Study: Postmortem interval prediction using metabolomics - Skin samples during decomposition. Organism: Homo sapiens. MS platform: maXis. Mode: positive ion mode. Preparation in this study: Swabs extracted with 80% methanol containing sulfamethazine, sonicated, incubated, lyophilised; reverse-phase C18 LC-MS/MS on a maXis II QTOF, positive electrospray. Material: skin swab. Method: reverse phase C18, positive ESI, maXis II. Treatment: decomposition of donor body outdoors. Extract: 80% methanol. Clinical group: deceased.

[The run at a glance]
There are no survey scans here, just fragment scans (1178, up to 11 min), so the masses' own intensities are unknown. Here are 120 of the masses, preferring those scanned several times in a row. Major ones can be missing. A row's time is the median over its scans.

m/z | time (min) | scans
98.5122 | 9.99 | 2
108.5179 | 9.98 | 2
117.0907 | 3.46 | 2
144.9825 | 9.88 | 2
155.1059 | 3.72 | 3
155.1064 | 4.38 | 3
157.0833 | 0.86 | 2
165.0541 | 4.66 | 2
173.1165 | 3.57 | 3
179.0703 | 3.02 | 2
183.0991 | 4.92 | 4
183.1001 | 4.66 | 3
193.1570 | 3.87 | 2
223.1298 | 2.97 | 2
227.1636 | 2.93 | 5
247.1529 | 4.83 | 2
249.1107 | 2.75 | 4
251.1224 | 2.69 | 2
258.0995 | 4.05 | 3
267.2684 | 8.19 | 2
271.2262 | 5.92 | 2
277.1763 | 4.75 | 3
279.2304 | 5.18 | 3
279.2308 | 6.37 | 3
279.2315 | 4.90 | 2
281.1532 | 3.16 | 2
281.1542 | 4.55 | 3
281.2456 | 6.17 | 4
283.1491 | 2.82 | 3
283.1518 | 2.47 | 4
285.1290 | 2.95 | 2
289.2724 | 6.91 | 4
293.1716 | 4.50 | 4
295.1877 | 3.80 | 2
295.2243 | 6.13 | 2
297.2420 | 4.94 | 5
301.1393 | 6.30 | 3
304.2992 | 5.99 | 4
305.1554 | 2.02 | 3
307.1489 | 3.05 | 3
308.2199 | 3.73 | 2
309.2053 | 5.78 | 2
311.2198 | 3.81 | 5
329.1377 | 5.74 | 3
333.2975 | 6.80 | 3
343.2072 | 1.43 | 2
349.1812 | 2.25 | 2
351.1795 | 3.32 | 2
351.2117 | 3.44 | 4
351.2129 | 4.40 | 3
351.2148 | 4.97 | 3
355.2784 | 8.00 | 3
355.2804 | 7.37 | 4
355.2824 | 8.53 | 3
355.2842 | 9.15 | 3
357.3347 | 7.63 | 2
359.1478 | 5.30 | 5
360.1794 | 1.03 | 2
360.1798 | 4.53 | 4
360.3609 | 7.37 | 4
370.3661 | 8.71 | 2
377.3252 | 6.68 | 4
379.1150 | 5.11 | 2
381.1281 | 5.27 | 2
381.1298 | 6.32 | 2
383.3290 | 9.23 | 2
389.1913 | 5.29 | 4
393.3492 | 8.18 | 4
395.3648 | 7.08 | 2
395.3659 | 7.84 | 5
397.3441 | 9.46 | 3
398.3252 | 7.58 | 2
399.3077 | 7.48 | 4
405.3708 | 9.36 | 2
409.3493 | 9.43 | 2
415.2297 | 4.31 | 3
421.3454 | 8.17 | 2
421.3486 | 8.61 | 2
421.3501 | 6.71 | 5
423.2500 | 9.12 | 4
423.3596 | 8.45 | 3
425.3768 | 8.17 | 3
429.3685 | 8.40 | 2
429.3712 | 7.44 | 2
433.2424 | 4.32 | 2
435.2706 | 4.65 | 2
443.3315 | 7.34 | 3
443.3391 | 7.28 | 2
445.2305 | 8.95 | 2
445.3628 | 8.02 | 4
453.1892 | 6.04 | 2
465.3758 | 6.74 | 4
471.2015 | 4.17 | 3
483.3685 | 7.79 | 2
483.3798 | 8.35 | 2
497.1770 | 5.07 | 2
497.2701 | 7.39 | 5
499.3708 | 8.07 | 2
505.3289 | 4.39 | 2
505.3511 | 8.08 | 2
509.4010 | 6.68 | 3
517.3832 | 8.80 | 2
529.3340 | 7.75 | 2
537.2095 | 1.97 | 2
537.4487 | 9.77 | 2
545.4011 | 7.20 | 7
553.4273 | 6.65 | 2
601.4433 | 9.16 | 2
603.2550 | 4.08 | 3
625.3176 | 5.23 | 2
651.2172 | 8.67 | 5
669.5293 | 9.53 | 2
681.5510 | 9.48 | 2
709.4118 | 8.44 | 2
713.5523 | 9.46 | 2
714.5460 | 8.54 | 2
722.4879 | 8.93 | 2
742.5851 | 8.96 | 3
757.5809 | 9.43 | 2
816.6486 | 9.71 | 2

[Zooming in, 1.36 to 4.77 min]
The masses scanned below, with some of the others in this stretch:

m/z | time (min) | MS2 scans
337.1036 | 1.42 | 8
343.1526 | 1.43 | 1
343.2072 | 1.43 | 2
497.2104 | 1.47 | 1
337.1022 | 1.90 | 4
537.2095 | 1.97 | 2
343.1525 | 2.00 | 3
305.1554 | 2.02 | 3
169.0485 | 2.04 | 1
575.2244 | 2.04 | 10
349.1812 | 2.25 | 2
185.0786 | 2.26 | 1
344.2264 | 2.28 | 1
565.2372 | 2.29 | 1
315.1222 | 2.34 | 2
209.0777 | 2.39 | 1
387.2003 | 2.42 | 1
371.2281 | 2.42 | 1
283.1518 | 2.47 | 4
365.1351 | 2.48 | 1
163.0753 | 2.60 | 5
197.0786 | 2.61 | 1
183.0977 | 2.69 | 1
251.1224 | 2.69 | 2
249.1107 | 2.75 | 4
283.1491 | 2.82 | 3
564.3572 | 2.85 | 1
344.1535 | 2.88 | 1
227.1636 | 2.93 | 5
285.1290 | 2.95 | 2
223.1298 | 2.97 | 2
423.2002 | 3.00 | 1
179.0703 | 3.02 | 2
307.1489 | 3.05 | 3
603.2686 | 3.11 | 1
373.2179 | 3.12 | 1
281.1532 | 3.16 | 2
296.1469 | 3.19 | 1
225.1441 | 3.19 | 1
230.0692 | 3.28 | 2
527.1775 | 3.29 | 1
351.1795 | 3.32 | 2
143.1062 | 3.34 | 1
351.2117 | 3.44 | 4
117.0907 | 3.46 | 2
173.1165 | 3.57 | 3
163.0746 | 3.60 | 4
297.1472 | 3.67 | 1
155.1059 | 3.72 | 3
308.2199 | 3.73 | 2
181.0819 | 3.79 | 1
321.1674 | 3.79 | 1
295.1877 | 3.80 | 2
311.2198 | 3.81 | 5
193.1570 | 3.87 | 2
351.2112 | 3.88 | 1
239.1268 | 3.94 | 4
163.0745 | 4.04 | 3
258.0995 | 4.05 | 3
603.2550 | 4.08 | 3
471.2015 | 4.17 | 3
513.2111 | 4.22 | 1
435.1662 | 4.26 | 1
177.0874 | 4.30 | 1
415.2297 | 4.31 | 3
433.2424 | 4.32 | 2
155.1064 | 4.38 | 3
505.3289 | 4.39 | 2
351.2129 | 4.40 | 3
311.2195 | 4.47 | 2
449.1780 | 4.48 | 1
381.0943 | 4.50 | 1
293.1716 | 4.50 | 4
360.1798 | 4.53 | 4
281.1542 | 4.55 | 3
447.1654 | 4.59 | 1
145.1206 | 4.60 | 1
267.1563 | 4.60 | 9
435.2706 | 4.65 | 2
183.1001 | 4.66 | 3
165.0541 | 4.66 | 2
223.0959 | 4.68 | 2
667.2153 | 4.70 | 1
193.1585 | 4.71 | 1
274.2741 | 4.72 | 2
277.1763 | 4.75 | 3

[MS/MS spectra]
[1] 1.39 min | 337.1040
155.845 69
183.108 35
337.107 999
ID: Composition C18H18NaO5+; not identified further. This ion alone may not settle the call.

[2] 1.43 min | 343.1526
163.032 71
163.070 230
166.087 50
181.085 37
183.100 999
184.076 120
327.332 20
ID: Likely Di(propylene glycol) dibenzoate, CC(COCC(C)OC(=O)c1ccccc1)OC(=O)c1ccccc1 (C20H22O5, [M+H]+). A better scan would help confirm this.
Peak formulas, by exact mass: 183.100 C10H15O3+ (C10H8O2 lost)
Possible structures for C20H22O5 [M+H]+ (probability): Di(propylene glycol) dibenzoate, CC(COCC(C)OC(=O)c1ccccc1)OC(=O)c1ccccc1: 76%; other: 24%

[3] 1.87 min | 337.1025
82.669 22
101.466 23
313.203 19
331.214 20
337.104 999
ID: Composition C18H18NaO5+; not identified further. This ion alone may not settle the call.

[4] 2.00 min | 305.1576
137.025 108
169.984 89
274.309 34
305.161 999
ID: Ion formula probably C12H26NaO7+. This ion alone may not settle the call.

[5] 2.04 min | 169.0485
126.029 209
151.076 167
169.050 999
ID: Composition C8H9O4+; not identified further. A better scan would help confirm this.

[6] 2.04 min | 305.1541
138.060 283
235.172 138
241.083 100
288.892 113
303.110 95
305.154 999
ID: Ion formula probably C12H26NaO7+. This ion alone may not settle the call.

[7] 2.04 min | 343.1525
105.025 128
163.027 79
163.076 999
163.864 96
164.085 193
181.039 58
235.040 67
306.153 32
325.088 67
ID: Ion formula probably C20H23O5+.
Peak formulas, by exact mass: 163.076 C10H11O2+ (C10H12O3 lost)
Possible structures for C20H22O5 [M+H]+ (probability): Di(propylene glycol) dibenzoate, CC(COCC(C)OC(=O)c1ccccc1)OC(=O)c1ccccc1: 29%; other: 71%

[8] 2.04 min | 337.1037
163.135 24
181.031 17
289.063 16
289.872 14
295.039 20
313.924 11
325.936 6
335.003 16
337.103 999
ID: Ion formula probably C18H18NaO5+. A better scan would help confirm this.

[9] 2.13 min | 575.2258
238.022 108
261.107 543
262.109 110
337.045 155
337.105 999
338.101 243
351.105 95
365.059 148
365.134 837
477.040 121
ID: Ion C31H36NaO9+, likely [M+Na]+ of C31H36O9; structure open. A better scan would help confirm this.
Peak formulas, by exact mass: 365.134 C20H22NaO5+; 365.059 C18H14NaO7+; 261.107 C13H18NaO4+

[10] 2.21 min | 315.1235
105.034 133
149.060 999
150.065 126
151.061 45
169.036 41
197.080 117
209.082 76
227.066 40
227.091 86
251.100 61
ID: Likely Diethylene glycol dibenzoate, O=C(OCCOCCOC(=O)c1ccccc1)c1ccccc1 (C18H18O5, [M+H]+).
Peak formulas, by exact mass: 227.091 C11H15O5+ (C7H4 lost); 209.082 C11H13O4+ (*OCCOCCOC(=O)c1ccccc1); 197.080 C10H13O4+ (C8H6O lost); 151.061 C5H11O5+ (C13H8 lost); 149.060 C9H9O2+ (*CCOC(=O)c1ccccc1); 105.034 C7H5O+ benzoyl
Possible structures for C18H18O5 [M+H]+ (probability): Diethylene glycol dibenzoate, O=C(OCCOCCOC(=O)c1ccccc1)c1ccccc1: 77%; other: 23%

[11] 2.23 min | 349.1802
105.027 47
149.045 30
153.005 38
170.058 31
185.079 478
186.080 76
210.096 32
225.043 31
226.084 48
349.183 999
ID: Tentatively heptaethylene glycol, OCCOCCOCCOCCOCCOCCOCCO (C14H30O8, [M+Na]+). This ion alone may not settle the call.
Peak formulas, by exact mass: 349.183 C14H30NaO8+ (precursor); 149.045 C5H9O5+

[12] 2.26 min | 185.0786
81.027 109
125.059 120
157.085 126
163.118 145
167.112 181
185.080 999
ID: Composition C9H13O4+; not identified further. A better scan would help confirm this.

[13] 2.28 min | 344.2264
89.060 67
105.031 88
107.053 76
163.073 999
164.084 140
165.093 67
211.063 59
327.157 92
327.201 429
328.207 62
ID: Comes out with scan 11, and together they fit one molecule, C14H30O8, as [M+Na]+ there and [M+NH4]+ here. So this ion is probably C14H34NO8+.

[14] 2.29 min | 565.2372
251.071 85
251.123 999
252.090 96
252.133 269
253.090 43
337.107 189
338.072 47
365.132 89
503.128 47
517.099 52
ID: Ion formula probably C30H38NaO9+.
Peak formulas, by exact mass: 365.132 C20H22NaO5+; 253.090 C9H17O8+; 251.123 C12H20NaO4+

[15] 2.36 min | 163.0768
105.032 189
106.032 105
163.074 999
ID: Composition C10H11O2+; not identified further.
Peak formulas, by exact mass: 163.074 C10H11O2+ (precursor); 105.032 C7H5O+ (C3H6O lost)
Possible structures (probability): Benzoylacetone, CC(=O)CC(=O)c1ccccc1 as [M+H]+: 16%; Allyl benzoate, C=CCOC(=O)c1ccccc1 as [M+H]+: 16%; 3-hydroxypropyl benzoate, O=C(OCCCO)c1ccccc1 as [M+H-H2O]+: 4%; other: 64%

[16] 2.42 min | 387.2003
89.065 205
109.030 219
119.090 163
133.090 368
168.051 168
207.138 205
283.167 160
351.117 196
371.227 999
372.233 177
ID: Ion formula probably C19H31O8+. A better scan would help confirm this. Some main peaks are unassigned, so the spectrum may be mixed.

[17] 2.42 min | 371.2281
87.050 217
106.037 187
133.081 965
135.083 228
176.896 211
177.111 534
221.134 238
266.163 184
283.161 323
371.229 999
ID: Composition C16H35O9+; not identified further. A better scan would help confirm this. Some main peaks are unassigned, so the spectrum may be mixed.

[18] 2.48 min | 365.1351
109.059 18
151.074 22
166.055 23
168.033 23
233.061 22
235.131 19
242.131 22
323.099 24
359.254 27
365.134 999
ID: Composition C20H22NaO5+; not identified further. This ion alone may not settle the call.

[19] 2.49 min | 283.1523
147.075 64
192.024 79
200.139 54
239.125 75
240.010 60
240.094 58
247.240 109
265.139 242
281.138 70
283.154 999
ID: Ion formula probably C15H23O5+. A better scan would help confirm this.

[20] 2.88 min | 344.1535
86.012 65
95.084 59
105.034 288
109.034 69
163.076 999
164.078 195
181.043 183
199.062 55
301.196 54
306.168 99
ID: Ion formula probably C20H23O5+. What was isolated is the M+1 isotope of that ion.

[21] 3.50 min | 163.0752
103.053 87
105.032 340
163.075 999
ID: Composition C10H11O2+; not identified further. May be an in-source fragment.
Peak formulas, by exact mass: 163.075 C10H11O2+ (precursor); 105.032 C7H5O+ (C3H6O lost); 103.053 C8H7+ (C2H4O2 lost)

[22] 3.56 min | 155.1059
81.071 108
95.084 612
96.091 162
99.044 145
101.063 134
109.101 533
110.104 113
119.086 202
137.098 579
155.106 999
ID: The ion is best explained as C9H15O2+.
Peak formulas, by exact mass: 155.106 C9H15O2+ (precursor); 137.098 C9H13O+ (H2O lost); 119.086 C9H11+ (2 H2O lost); 109.101 C8H13+ (CH2O2 lost); 99.044 C5H7O2+ (C4H8 lost); 95.084 C7H11+ (C2H4O2 lost); 81.071 C6H9+ (C3H6O2 lost)

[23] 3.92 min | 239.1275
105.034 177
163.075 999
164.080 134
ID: Ion C13H19O4+, likely [M+H]+ of C13H18O4; structure open. Class: Benzene and substituted derivatives.
Peak formulas, by exact mass: 163.075 C10H11O2+ (C3H8O2 lost); 105.034 C7H5O+ (C6H14O3 lost)

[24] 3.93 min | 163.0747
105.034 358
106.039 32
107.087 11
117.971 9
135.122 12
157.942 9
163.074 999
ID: Composition C10H11O2+; not identified further. May be an in-source fragment.
Peak formulas, by exact mass: 163.074 C10H11O2+ (precursor); 105.034 C7H5O+ (C3H6O lost)

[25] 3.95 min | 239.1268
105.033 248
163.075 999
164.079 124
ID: Ion C13H19O4+, likely [M+H]+ of C13H18O4; structure open. Class: Benzene and substituted derivatives.
Peak formulas, by exact mass: 163.075 C10H11O2+ (C3H8O2 lost); 105.033 C7H5O+ (C6H14O3 lost)

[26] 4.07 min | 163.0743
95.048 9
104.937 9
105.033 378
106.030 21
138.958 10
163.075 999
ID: Composition C10H11O2+; not identified further. May be an in-source fragment.
Peak formulas, by exact mass: 163.075 C10H11O2+ (precursor); 105.033 C7H5O+ (C3H6O lost)

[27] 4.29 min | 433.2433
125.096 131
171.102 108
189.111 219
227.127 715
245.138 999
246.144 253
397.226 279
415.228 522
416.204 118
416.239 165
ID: Ion formula probably C21H37O9+.
Peak formulas, by exact mass: 397.226 C21H33O7+ (2 H2O lost); 245.138 C12H21O5+ (C9H16O4 lost); 227.127 C12H19O4+; 189.111 C9H17O4+; 171.102 C9H15O3+; 125.096 C8H13O+

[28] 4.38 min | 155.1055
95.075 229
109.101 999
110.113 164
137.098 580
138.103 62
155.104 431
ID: Ion C9H15O2+, likely [M+H]+ of C9H14O2; structure open.
Peak formulas, by exact mass: 137.098 C9H13O+ (H2O lost); 109.101 C8H13+ (CH2O2 lost)
Possible structures for C9H14O2 [M+H]+ (probability): 2,6-dimethylcyclohex-3-ene-1-carboxylic acid, CC1C=CCC(C)C1C(=O)O: 15%; 5-methyl-3-prop-2-enyloxan-2-one, C=CCC1CC(C)COC1=O: 3%; other: 82%

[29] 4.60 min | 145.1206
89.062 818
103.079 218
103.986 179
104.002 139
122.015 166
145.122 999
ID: Ion C8H17O2+, likely [M+H]+ of C8H16O2; structure open.
Possible structures for C8H16O2 [M+H]+ (probability): octanoate, CCCCCCCC(=O)O: 40%; Isobutyl isobutyrate, CC(C)COC(=O)C(C)C: 5%; Butyl butyrate, CCCCOC(=O)CCC: 4%; Butyl isobutyrate, CCCCOC(=O)C(C)C: 4%; Methyl heptanoate, CCCCCCC(=O)OC: 3%; other: 44%

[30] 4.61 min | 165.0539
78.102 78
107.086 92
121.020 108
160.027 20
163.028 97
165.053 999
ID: Ion formula probably C9H9O3+.

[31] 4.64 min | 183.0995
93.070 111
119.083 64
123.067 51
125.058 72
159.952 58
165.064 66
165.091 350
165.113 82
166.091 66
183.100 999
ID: Ion formula probably C10H15O3+.
Peak formulas, by exact mass: 183.100 C10H15O3+ (precursor); 165.091 C10H13O2+ (H2O lost); 125.058 C7H9O2+ (C3H6O lost); 93.070 C7H9+ (C3H6O3 lost)

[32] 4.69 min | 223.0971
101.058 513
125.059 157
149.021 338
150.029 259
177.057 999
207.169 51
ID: Composition C12H15O4+; not identified further. A better scan would help confirm this.

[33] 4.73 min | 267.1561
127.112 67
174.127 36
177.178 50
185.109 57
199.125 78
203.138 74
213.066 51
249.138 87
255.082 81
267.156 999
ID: Ion formula probably C15H23O4+. A better scan would help confirm this.

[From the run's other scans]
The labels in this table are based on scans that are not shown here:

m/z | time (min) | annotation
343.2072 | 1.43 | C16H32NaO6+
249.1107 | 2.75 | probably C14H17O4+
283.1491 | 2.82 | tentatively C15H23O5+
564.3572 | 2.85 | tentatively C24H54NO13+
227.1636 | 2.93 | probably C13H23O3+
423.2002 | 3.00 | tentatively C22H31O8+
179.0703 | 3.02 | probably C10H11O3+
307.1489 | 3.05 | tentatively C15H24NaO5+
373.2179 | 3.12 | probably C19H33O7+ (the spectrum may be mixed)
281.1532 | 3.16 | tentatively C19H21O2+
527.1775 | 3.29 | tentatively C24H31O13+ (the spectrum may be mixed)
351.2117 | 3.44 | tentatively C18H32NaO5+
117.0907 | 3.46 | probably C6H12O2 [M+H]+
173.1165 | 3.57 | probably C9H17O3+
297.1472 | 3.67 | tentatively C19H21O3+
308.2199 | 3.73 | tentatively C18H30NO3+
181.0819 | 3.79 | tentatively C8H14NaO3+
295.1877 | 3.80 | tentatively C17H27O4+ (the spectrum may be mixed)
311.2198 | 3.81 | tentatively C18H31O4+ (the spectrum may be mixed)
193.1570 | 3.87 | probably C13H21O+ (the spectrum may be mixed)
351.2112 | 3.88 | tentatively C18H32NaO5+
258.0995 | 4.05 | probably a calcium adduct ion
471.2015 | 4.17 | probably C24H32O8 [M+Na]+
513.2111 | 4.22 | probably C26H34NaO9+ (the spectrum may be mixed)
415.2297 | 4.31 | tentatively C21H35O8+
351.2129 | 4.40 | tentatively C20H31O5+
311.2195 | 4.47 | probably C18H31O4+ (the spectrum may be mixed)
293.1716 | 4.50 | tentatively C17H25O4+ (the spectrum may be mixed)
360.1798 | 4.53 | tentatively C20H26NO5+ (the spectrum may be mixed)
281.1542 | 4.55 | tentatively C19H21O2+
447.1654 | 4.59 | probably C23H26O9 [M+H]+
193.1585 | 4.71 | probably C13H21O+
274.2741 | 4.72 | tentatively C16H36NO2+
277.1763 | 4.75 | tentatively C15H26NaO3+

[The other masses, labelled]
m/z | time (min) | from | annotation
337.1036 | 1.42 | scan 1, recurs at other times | probably C18H18NaO5+ (perhaps background, or a peak's tail)
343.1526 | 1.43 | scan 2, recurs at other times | likely Di(propylene glycol) dibenzoate, C20H22O5 [M+H]+, usually a lab contaminant (perhaps background, or a peak's tail)
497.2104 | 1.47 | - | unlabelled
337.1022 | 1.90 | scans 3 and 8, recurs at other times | probably C18H18NaO5+ (perhaps background, or a peak's tail)
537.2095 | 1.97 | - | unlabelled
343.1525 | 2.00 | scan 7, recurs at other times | tentatively C20H23O5+ (perhaps background, or a peak's tail)
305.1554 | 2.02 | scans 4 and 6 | tentatively C12H26NaO7+
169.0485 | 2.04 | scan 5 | probably C8H9O4+
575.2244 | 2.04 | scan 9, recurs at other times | probably C31H36O9 [M+Na]+ (perhaps background, or a peak's tail)
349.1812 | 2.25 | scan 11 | tentatively heptaethylene glycol, C14H30O8 [M+Na]+, usually a lab contaminant
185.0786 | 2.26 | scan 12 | probably C9H13O4+
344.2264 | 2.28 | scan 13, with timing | probably [M+NH4]+ of the molecule that gives 349.1812 (tentatively heptaethylene glycol), usually a lab contaminant
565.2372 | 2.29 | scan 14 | tentatively C30H38NaO9+
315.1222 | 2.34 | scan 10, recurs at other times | likely Diethylene glycol dibenzoate, C18H18O5 [M+H]+, usually a lab contaminant (perhaps background, or a peak's tail)
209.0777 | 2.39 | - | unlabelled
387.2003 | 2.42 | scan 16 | tentatively C19H31O8+ (the spectrum may be mixed)
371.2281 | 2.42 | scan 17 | probably C16H35O9+ (the spectrum may be mixed)
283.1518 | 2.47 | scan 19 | tentatively C15H23O5+
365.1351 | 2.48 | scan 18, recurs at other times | probably C20H22NaO5+ (perhaps background, or a peak's tail)
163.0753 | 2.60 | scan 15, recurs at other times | C10H11O2+ (perhaps background, or a peak's tail)
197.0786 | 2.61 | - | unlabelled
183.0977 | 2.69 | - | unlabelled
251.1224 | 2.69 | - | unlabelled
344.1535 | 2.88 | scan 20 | perhaps an isotope peak of C20H23O5+
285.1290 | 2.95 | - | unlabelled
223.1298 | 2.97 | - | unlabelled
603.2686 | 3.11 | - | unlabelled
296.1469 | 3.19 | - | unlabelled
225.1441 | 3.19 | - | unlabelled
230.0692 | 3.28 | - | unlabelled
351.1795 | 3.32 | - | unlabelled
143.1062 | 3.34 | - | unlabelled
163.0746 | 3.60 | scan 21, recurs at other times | C10H11O2+ (perhaps background, or a peak's tail)
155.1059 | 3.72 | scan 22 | C9H15O2+
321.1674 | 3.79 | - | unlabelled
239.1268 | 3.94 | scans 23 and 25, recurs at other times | probably C13H18O4 [M+H]+ (perhaps background, or a peak's tail)
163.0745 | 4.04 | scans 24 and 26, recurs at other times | C10H11O2+ (perhaps background, or a peak's tail)
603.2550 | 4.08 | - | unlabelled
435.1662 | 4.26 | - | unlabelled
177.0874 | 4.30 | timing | probably [M+Na]+ of the molecule that gives 155.1064 (C9H14O2)
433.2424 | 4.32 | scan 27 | tentatively C21H37O9+
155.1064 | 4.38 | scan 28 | probably C9H14O2 [M+H]+
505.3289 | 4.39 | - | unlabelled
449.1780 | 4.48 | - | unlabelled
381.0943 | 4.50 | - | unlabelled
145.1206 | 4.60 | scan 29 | probably C8H16O2 [M+H]+
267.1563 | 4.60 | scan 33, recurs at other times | tentatively C15H23O4+ (perhaps background, or a peak's tail)
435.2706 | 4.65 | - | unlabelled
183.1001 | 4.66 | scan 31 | tentatively C10H15O3+
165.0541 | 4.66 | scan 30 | tentatively C9H9O3+
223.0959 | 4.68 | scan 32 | probably C12H15O4+
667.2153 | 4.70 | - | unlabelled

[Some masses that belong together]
- At 2.25 min, 2 masses probably come from one molecule, tentatively heptaethylene glycol (C14H30O8), usually a lab contaminant: 349.1812 [M+Na]+ and 344.2264 [M+NH4]+.
- At 4.38 min, 2 masses probably come from one molecule, C9H14O2: 155.1064 [M+H]+ and 177.0874 [M+Na]+.